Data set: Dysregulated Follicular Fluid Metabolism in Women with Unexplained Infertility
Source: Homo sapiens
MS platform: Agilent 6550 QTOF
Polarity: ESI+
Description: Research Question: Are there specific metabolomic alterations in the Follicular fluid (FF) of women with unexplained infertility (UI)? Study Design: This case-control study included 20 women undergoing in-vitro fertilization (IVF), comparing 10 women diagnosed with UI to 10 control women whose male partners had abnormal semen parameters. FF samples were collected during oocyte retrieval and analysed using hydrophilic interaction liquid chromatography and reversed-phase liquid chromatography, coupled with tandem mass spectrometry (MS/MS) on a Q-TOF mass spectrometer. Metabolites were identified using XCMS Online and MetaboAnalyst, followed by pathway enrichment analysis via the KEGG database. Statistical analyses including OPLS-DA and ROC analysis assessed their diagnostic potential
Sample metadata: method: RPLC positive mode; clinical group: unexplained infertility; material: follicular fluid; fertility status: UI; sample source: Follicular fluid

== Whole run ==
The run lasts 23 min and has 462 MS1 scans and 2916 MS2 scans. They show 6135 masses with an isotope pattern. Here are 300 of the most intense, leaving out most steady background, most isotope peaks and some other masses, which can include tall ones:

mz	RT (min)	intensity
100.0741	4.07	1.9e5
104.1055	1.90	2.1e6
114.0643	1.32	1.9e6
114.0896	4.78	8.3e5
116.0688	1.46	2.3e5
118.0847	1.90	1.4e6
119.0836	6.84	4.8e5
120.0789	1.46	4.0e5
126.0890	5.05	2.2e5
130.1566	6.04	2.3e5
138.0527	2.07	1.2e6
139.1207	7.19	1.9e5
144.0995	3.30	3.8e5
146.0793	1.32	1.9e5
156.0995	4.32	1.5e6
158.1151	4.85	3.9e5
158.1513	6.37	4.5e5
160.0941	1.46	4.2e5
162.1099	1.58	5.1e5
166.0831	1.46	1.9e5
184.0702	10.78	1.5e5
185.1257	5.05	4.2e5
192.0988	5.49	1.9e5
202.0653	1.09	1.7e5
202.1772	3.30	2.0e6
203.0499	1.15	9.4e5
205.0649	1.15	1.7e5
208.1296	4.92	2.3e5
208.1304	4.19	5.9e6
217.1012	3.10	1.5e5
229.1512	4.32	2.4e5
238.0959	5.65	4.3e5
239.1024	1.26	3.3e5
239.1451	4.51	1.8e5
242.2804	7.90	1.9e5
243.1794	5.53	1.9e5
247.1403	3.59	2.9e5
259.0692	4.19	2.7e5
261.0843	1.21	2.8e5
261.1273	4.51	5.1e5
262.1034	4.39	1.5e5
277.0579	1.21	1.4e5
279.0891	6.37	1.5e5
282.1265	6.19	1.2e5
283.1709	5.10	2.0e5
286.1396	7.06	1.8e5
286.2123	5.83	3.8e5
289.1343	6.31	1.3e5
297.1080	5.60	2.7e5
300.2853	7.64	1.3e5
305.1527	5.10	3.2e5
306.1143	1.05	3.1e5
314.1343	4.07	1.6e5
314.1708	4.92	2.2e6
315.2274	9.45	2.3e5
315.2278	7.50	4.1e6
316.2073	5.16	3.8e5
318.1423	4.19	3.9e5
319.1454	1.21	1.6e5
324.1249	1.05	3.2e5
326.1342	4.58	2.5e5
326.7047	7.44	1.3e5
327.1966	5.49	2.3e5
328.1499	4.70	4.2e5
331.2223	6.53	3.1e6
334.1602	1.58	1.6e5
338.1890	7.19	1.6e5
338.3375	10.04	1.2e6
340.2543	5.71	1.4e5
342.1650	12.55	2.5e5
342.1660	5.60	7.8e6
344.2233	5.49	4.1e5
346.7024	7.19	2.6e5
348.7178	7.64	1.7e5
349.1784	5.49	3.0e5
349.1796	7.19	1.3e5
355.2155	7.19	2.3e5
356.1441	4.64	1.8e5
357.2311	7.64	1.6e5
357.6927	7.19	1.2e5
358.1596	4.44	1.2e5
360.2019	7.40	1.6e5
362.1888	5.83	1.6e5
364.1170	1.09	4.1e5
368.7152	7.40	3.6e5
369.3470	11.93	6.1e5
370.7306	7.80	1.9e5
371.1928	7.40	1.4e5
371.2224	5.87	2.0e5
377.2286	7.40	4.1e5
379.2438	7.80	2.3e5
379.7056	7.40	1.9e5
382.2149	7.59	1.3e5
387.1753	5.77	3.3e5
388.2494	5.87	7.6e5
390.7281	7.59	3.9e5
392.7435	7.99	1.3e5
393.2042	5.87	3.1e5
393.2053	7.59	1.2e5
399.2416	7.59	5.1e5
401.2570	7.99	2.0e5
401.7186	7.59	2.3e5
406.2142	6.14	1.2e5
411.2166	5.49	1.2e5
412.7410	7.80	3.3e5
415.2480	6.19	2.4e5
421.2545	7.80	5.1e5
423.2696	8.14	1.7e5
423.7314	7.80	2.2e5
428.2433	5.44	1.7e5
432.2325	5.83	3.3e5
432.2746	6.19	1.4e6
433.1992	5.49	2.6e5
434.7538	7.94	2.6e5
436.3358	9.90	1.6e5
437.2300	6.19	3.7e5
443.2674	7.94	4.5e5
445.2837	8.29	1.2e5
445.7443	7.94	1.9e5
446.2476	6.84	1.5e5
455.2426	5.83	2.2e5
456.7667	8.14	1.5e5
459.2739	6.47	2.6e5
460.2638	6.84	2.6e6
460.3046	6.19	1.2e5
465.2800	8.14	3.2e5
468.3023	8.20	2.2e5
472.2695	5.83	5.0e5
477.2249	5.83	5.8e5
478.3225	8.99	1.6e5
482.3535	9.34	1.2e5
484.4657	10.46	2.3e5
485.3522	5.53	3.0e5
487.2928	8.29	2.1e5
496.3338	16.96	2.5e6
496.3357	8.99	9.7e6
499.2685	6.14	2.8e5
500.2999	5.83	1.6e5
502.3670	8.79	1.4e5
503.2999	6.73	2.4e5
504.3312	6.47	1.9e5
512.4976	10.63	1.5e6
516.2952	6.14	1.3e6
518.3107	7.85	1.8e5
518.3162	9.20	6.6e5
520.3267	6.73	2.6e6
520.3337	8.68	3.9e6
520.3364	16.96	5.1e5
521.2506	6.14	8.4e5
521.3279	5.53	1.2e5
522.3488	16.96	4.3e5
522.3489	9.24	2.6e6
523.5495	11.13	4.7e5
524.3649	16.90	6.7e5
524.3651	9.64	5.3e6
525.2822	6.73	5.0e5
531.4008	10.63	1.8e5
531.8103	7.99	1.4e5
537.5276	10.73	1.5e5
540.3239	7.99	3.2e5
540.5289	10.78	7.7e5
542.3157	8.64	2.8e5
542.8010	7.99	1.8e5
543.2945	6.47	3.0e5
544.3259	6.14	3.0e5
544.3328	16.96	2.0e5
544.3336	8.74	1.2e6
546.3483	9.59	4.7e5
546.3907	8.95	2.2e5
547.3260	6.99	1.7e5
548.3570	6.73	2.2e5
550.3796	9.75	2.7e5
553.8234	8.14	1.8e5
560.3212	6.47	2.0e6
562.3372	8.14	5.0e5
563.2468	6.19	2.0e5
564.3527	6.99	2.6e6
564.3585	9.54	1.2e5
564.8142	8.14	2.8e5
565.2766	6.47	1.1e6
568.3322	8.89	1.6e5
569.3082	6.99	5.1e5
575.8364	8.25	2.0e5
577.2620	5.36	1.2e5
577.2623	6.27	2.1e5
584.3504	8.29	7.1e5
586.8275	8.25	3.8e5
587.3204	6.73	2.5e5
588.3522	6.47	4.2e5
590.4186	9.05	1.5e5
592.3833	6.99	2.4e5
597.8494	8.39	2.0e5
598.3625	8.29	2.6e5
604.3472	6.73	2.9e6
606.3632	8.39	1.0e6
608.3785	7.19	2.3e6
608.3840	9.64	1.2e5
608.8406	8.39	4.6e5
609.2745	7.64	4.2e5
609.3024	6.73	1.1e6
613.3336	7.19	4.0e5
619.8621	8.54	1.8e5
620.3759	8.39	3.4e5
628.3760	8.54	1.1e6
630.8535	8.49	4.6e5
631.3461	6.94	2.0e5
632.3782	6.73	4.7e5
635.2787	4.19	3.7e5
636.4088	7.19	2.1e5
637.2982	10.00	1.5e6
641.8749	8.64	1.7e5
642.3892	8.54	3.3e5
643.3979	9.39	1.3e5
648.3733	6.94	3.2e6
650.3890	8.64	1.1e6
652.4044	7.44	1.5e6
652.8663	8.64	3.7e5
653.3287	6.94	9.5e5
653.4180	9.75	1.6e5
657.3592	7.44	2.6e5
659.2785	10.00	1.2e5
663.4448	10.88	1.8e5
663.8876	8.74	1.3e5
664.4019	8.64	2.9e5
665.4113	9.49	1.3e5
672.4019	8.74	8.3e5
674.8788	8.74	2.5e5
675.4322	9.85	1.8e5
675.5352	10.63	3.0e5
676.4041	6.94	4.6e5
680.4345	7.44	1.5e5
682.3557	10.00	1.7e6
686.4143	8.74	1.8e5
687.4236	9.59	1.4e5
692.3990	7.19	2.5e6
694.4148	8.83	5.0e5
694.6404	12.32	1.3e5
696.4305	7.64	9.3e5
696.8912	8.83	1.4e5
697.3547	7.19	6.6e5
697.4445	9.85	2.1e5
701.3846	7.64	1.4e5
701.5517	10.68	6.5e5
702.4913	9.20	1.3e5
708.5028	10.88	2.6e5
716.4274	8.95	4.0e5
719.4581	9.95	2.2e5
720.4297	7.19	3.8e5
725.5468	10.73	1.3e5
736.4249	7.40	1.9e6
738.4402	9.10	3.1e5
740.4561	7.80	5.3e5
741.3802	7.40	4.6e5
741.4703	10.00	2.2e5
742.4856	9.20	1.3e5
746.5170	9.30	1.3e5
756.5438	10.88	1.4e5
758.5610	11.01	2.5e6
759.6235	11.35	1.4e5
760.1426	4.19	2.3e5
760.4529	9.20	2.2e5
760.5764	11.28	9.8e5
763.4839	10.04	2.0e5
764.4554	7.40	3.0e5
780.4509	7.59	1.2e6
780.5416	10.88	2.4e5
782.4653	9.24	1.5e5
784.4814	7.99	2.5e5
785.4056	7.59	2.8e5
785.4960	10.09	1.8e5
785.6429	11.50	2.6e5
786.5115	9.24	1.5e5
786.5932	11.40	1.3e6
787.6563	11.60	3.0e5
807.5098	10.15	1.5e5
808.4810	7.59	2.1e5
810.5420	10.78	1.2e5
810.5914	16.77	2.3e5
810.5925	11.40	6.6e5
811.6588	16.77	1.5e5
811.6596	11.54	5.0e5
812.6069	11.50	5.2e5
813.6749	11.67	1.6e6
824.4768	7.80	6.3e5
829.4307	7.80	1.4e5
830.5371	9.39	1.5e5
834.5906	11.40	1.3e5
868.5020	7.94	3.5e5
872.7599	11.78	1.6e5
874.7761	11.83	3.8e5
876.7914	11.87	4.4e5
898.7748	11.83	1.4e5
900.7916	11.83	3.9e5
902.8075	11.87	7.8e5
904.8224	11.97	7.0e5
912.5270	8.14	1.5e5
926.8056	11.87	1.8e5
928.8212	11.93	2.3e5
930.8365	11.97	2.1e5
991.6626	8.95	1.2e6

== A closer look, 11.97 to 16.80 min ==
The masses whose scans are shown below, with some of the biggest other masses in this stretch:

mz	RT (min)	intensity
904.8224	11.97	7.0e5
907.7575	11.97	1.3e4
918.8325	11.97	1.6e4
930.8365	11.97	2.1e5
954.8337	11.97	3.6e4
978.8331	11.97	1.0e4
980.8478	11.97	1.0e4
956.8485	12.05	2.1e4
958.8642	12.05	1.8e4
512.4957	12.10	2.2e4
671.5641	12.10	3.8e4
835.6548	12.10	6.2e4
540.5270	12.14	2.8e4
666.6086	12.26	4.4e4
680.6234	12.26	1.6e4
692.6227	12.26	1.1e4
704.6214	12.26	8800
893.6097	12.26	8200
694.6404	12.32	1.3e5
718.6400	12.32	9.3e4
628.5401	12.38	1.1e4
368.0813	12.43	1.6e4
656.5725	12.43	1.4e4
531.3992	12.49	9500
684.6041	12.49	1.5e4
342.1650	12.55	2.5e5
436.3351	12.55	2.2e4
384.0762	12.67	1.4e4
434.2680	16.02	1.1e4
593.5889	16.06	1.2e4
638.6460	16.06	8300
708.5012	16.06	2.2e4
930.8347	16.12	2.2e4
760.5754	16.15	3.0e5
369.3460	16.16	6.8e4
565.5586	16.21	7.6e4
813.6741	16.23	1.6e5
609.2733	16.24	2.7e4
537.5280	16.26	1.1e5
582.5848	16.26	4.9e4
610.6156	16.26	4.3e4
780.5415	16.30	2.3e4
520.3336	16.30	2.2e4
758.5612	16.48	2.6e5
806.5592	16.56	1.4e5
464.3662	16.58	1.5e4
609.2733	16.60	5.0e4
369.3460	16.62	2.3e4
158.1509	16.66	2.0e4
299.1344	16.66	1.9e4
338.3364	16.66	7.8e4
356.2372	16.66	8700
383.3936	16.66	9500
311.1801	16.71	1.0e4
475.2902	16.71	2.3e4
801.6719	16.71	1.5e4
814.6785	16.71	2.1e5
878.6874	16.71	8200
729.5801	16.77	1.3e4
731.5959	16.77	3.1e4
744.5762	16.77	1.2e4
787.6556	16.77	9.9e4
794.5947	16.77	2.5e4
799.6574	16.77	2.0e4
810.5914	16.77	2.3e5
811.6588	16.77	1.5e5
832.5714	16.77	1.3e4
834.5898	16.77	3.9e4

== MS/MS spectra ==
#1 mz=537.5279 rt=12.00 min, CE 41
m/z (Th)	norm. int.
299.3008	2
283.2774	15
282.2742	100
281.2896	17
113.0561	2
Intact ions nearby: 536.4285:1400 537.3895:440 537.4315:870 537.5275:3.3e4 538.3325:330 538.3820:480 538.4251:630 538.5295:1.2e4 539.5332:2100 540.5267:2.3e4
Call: The ion is C34H69N2O2+. This scan alone may not settle the call. Much of the strong signal is not assigned to this ion.

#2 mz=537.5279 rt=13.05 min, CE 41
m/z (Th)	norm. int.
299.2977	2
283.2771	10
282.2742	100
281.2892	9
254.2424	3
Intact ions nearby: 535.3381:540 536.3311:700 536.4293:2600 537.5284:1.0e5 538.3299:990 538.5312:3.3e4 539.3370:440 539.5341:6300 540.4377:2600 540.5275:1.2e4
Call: The ion is C34H69N2O2+. This scan alone may not settle the call. Much of the strong signal is not assigned to this ion.

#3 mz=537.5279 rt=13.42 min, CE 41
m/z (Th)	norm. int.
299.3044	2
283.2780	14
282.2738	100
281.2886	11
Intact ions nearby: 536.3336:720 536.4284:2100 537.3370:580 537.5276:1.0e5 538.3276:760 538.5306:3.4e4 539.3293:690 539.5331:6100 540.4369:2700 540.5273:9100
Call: The ion is C34H69N2O2+. This scan alone may not settle the call. Much of the strong signal is not assigned to this ion.

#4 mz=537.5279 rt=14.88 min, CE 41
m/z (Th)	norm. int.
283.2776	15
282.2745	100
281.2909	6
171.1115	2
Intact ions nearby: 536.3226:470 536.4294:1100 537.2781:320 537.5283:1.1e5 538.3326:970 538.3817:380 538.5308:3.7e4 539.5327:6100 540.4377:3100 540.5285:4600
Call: The ion is C34H69N2O2+. This scan alone may not settle the call. Much of the strong signal is not assigned to this ion.

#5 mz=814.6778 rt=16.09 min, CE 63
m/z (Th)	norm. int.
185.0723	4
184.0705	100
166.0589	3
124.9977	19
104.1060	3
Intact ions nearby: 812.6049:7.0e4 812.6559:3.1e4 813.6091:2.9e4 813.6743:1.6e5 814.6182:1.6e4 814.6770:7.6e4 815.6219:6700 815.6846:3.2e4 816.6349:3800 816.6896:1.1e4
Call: Ion formula probably C47H94N2O6P+. What was isolated is the M+1 isotope of that ion.

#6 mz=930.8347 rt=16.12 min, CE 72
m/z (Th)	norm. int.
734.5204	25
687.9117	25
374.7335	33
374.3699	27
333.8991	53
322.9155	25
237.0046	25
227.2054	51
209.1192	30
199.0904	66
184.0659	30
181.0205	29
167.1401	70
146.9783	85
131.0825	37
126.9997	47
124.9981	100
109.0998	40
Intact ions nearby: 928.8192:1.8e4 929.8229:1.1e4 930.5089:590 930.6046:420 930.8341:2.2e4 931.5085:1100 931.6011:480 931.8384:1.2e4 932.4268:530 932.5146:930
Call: Ion formula probably C59H110NO6+. What was isolated is the M+2 isotope of that ion.

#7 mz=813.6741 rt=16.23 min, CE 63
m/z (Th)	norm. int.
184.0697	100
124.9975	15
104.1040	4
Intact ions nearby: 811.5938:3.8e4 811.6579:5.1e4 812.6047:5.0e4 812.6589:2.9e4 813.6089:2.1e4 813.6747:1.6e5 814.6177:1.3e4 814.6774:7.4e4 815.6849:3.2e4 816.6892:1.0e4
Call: The ion is C47H94N2O6P+. This scan alone may not settle the call.

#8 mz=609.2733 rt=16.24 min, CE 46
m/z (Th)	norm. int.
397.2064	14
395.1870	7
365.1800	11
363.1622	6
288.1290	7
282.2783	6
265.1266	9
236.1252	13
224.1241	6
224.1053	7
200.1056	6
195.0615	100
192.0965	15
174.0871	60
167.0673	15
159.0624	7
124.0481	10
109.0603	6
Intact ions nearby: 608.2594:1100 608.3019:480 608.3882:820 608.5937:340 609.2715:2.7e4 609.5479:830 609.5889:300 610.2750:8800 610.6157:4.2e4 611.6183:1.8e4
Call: The ion is C33H41N2O9+.

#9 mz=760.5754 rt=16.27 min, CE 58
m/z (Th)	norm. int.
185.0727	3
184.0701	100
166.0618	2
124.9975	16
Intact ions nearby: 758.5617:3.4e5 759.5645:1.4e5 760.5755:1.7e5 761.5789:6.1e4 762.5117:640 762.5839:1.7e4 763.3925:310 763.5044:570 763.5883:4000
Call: The ion is C42H83NO8P+. This scan alone may not settle the call.

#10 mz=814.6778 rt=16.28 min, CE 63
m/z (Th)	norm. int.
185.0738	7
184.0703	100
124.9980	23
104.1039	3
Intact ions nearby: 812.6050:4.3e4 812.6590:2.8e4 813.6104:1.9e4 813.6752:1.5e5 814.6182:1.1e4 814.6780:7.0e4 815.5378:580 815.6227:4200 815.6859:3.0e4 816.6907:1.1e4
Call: The ion is C47H94N2O6P+. What was isolated is the M+1 isotope of that ion.

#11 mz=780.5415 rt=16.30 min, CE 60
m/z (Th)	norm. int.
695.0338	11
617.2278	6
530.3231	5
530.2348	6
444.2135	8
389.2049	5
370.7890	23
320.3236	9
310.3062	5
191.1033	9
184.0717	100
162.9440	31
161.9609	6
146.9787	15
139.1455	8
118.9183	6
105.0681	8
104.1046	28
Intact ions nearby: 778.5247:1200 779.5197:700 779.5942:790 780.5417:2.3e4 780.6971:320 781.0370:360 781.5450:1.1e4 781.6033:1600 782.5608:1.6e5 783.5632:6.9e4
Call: Ion formula probably C42H80NNaO8P+. Another ion of the same compound would help confirm this.

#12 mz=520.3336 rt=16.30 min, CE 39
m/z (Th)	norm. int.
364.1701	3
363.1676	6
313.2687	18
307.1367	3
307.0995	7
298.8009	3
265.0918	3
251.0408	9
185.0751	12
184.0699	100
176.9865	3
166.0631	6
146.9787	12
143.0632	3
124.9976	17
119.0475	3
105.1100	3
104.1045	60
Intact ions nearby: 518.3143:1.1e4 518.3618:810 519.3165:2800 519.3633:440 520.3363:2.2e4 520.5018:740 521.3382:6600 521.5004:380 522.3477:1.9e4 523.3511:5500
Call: The ion is C26H51NO7P+. This scan alone may not settle the call.

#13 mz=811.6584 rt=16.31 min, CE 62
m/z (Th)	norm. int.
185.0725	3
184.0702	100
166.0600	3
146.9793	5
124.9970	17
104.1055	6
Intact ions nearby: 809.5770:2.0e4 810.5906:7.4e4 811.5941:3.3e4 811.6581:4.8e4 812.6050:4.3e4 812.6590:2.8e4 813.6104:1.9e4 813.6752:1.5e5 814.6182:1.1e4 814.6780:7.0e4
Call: Ion formula probably C47H92N2O6P+.

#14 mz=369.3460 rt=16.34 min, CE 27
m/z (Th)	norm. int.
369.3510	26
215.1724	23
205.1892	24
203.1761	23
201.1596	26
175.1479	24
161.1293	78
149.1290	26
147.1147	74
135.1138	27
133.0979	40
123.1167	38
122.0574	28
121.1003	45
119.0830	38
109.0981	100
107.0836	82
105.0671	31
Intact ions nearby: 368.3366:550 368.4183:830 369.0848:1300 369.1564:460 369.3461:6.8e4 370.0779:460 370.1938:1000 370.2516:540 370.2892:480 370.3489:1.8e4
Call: By mass alone: 147.1147 C11H15+, 123.1167 C9H15+, 121.1003 C9H13+.

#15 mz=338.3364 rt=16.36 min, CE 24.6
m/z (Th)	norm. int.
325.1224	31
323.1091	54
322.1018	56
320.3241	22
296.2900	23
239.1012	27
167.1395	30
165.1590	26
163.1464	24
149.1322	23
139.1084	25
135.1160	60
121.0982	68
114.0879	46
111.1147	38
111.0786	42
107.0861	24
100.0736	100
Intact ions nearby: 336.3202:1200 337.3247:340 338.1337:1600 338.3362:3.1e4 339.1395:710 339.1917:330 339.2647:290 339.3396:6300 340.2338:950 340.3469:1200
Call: Mass differences fit C3H6 to 296.2900. By mass alone: 135.1160 C10H15+.

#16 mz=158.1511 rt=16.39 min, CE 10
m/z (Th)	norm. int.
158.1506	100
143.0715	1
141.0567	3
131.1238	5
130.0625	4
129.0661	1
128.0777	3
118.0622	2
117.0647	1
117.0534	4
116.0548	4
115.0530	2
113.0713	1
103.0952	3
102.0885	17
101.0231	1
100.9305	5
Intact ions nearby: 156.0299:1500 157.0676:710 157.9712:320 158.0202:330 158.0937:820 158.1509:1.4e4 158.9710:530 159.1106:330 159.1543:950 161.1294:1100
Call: Mass differences fit C4H8 to 102.0885.

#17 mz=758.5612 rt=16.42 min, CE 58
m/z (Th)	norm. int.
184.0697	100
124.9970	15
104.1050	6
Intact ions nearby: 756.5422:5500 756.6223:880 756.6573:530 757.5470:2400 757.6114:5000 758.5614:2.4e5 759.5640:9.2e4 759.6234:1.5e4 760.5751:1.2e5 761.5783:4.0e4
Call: The ion is C42H81NO8P+. This scan alone may not settle the call.

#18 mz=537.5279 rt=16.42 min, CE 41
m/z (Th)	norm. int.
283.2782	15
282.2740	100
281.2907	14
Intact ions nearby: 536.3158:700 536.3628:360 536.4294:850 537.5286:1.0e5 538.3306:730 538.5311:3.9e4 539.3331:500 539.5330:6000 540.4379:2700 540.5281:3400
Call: The ion is C34H69N2O2+. This scan alone may not settle the call. Much of the strong signal is not assigned to this ion.

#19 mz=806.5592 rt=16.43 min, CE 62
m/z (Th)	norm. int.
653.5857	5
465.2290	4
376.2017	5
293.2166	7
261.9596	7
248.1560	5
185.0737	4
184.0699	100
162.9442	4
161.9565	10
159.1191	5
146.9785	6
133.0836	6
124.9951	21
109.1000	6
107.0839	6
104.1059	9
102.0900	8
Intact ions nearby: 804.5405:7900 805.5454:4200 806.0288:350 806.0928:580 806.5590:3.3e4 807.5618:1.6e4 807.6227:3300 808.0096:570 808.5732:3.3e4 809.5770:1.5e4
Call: The ion is C46H81NO8P+. This scan alone may not settle the call.

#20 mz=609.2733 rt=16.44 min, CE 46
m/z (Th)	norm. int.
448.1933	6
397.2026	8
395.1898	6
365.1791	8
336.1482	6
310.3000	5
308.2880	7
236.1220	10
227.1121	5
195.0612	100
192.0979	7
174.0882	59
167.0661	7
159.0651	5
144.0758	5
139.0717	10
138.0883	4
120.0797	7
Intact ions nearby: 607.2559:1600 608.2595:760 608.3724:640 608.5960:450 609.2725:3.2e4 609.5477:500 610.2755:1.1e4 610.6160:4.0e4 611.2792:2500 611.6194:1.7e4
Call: The ion is C33H41N2O9+. This scan alone may not settle the call.

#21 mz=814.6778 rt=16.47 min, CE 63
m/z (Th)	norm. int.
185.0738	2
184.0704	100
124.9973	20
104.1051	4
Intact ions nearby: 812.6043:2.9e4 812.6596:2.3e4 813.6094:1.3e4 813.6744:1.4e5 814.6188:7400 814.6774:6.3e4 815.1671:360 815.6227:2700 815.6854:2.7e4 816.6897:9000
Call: The ion is C47H94N2O6P+. What was isolated is the M+1 isotope of that ion.

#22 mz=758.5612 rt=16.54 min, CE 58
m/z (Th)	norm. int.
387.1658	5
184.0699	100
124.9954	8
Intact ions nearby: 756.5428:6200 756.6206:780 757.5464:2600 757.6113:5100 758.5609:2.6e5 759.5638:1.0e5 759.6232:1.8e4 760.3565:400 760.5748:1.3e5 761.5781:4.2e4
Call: The ion is C42H81NO8P+. This scan alone may not settle the call.

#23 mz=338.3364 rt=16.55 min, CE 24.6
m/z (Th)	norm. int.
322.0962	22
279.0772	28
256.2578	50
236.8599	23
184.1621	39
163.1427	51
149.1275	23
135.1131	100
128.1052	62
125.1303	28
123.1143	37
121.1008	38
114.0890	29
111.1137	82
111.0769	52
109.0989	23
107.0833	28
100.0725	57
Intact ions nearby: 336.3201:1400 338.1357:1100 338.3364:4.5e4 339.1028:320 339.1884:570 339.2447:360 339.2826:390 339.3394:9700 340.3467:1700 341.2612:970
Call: By mass alone: 121.1008 C9H13+.

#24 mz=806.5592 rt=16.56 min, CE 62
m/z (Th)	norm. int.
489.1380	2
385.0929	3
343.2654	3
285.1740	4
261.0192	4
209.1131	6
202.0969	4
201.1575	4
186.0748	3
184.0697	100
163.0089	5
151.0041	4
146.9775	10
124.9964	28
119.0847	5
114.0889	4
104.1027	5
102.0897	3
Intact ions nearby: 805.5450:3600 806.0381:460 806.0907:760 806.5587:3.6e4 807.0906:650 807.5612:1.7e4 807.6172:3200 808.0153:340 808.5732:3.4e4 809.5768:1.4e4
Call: Ion formula probably C46H81NO8P+. This scan alone may not settle the call.

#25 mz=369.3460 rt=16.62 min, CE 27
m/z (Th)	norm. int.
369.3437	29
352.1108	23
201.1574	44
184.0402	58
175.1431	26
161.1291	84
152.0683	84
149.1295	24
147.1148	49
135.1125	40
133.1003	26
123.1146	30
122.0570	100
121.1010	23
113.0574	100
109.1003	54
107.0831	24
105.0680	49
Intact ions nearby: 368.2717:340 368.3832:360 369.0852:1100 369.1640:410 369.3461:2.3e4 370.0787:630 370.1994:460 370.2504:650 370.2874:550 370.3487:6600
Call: By mass alone: 147.1148 C11H15+, 133.1003 C10H13+, 121.1010 C9H13+, 109.1003 C8H13+.

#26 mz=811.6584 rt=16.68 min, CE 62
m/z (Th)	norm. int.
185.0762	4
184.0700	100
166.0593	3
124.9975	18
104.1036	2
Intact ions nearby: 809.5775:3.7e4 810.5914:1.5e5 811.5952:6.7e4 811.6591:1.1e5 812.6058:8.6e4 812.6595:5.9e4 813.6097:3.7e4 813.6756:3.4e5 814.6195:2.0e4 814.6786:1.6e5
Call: Ion formula probably C47H92N2O6P+.

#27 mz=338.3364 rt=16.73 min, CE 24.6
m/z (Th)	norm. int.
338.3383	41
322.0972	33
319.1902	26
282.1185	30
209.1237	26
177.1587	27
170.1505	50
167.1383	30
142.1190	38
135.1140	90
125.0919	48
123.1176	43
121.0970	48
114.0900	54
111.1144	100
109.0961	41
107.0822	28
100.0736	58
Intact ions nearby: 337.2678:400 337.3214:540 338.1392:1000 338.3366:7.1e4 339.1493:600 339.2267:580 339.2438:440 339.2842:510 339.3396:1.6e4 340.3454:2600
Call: Not annotated.

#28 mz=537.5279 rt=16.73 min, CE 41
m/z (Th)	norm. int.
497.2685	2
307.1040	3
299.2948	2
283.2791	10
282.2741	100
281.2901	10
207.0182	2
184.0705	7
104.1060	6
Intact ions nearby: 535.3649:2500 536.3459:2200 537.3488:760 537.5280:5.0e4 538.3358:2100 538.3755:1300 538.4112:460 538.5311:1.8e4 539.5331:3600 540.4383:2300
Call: The ion is C34H69N2O2+. This scan alone may not settle the call. Much of the strong signal is not assigned to this ion.

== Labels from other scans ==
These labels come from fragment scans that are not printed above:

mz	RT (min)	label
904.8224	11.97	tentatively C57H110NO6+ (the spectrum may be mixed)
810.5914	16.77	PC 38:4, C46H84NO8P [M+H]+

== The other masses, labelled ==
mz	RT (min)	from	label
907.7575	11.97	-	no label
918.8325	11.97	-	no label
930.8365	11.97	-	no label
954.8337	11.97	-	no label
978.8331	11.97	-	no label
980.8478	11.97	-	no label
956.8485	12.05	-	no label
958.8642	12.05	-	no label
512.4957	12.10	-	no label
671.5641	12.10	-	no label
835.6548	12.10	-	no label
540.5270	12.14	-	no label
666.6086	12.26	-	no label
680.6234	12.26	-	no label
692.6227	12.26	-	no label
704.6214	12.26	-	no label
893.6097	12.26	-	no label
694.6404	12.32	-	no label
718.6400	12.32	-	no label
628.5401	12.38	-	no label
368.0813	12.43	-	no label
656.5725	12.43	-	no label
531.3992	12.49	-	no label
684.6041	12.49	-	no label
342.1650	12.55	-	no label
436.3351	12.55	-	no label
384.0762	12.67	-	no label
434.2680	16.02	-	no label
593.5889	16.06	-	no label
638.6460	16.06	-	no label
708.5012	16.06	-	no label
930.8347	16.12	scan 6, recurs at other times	perhaps an isotope peak of C59H110NO6+ (perhaps background, or a peak's tail)
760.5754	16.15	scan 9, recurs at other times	probably C42H83NO8P+ (perhaps background, or a peak's tail)
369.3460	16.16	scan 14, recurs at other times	no label (perhaps background, or a peak's tail)
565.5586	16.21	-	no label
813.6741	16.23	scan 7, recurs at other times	probably C47H94N2O6P+ (perhaps background, or a peak's tail)
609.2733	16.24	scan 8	probably C33H41N2O9+
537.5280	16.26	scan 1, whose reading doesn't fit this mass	no label
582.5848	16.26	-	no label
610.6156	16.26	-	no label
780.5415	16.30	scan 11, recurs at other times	tentatively C42H80NNaO8P+ (perhaps background, or a peak's tail)
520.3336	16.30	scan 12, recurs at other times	probably C26H51NO7P+ (perhaps background, or a peak's tail)
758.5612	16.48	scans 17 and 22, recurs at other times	probably C42H81NO8P+ (perhaps background, or a peak's tail)
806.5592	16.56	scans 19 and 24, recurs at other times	probably C46H81NO8P+ (perhaps background, or a peak's tail)
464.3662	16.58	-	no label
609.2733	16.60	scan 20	probably C33H41N2O9+
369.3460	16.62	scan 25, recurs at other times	no label (perhaps background, or a peak's tail)
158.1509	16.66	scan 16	no label
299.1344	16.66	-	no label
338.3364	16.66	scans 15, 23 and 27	no label
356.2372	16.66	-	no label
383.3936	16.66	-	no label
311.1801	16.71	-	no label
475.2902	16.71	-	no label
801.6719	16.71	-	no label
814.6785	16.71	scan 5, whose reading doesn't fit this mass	no label
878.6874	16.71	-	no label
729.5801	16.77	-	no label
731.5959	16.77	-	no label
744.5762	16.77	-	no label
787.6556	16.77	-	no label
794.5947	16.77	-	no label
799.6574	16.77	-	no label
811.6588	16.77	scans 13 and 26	tentatively C47H92N2O6P+
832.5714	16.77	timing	probably [M+Na]+ of the molecule that gives 810.5914 (PC 38:4)
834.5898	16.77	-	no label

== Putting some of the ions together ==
- At 16.77 min, 2 masses probably come from one molecule, PC 38:4 (C46H84NO8P): 810.5914 [M+H]+ and 832.5714 [M+Na]+.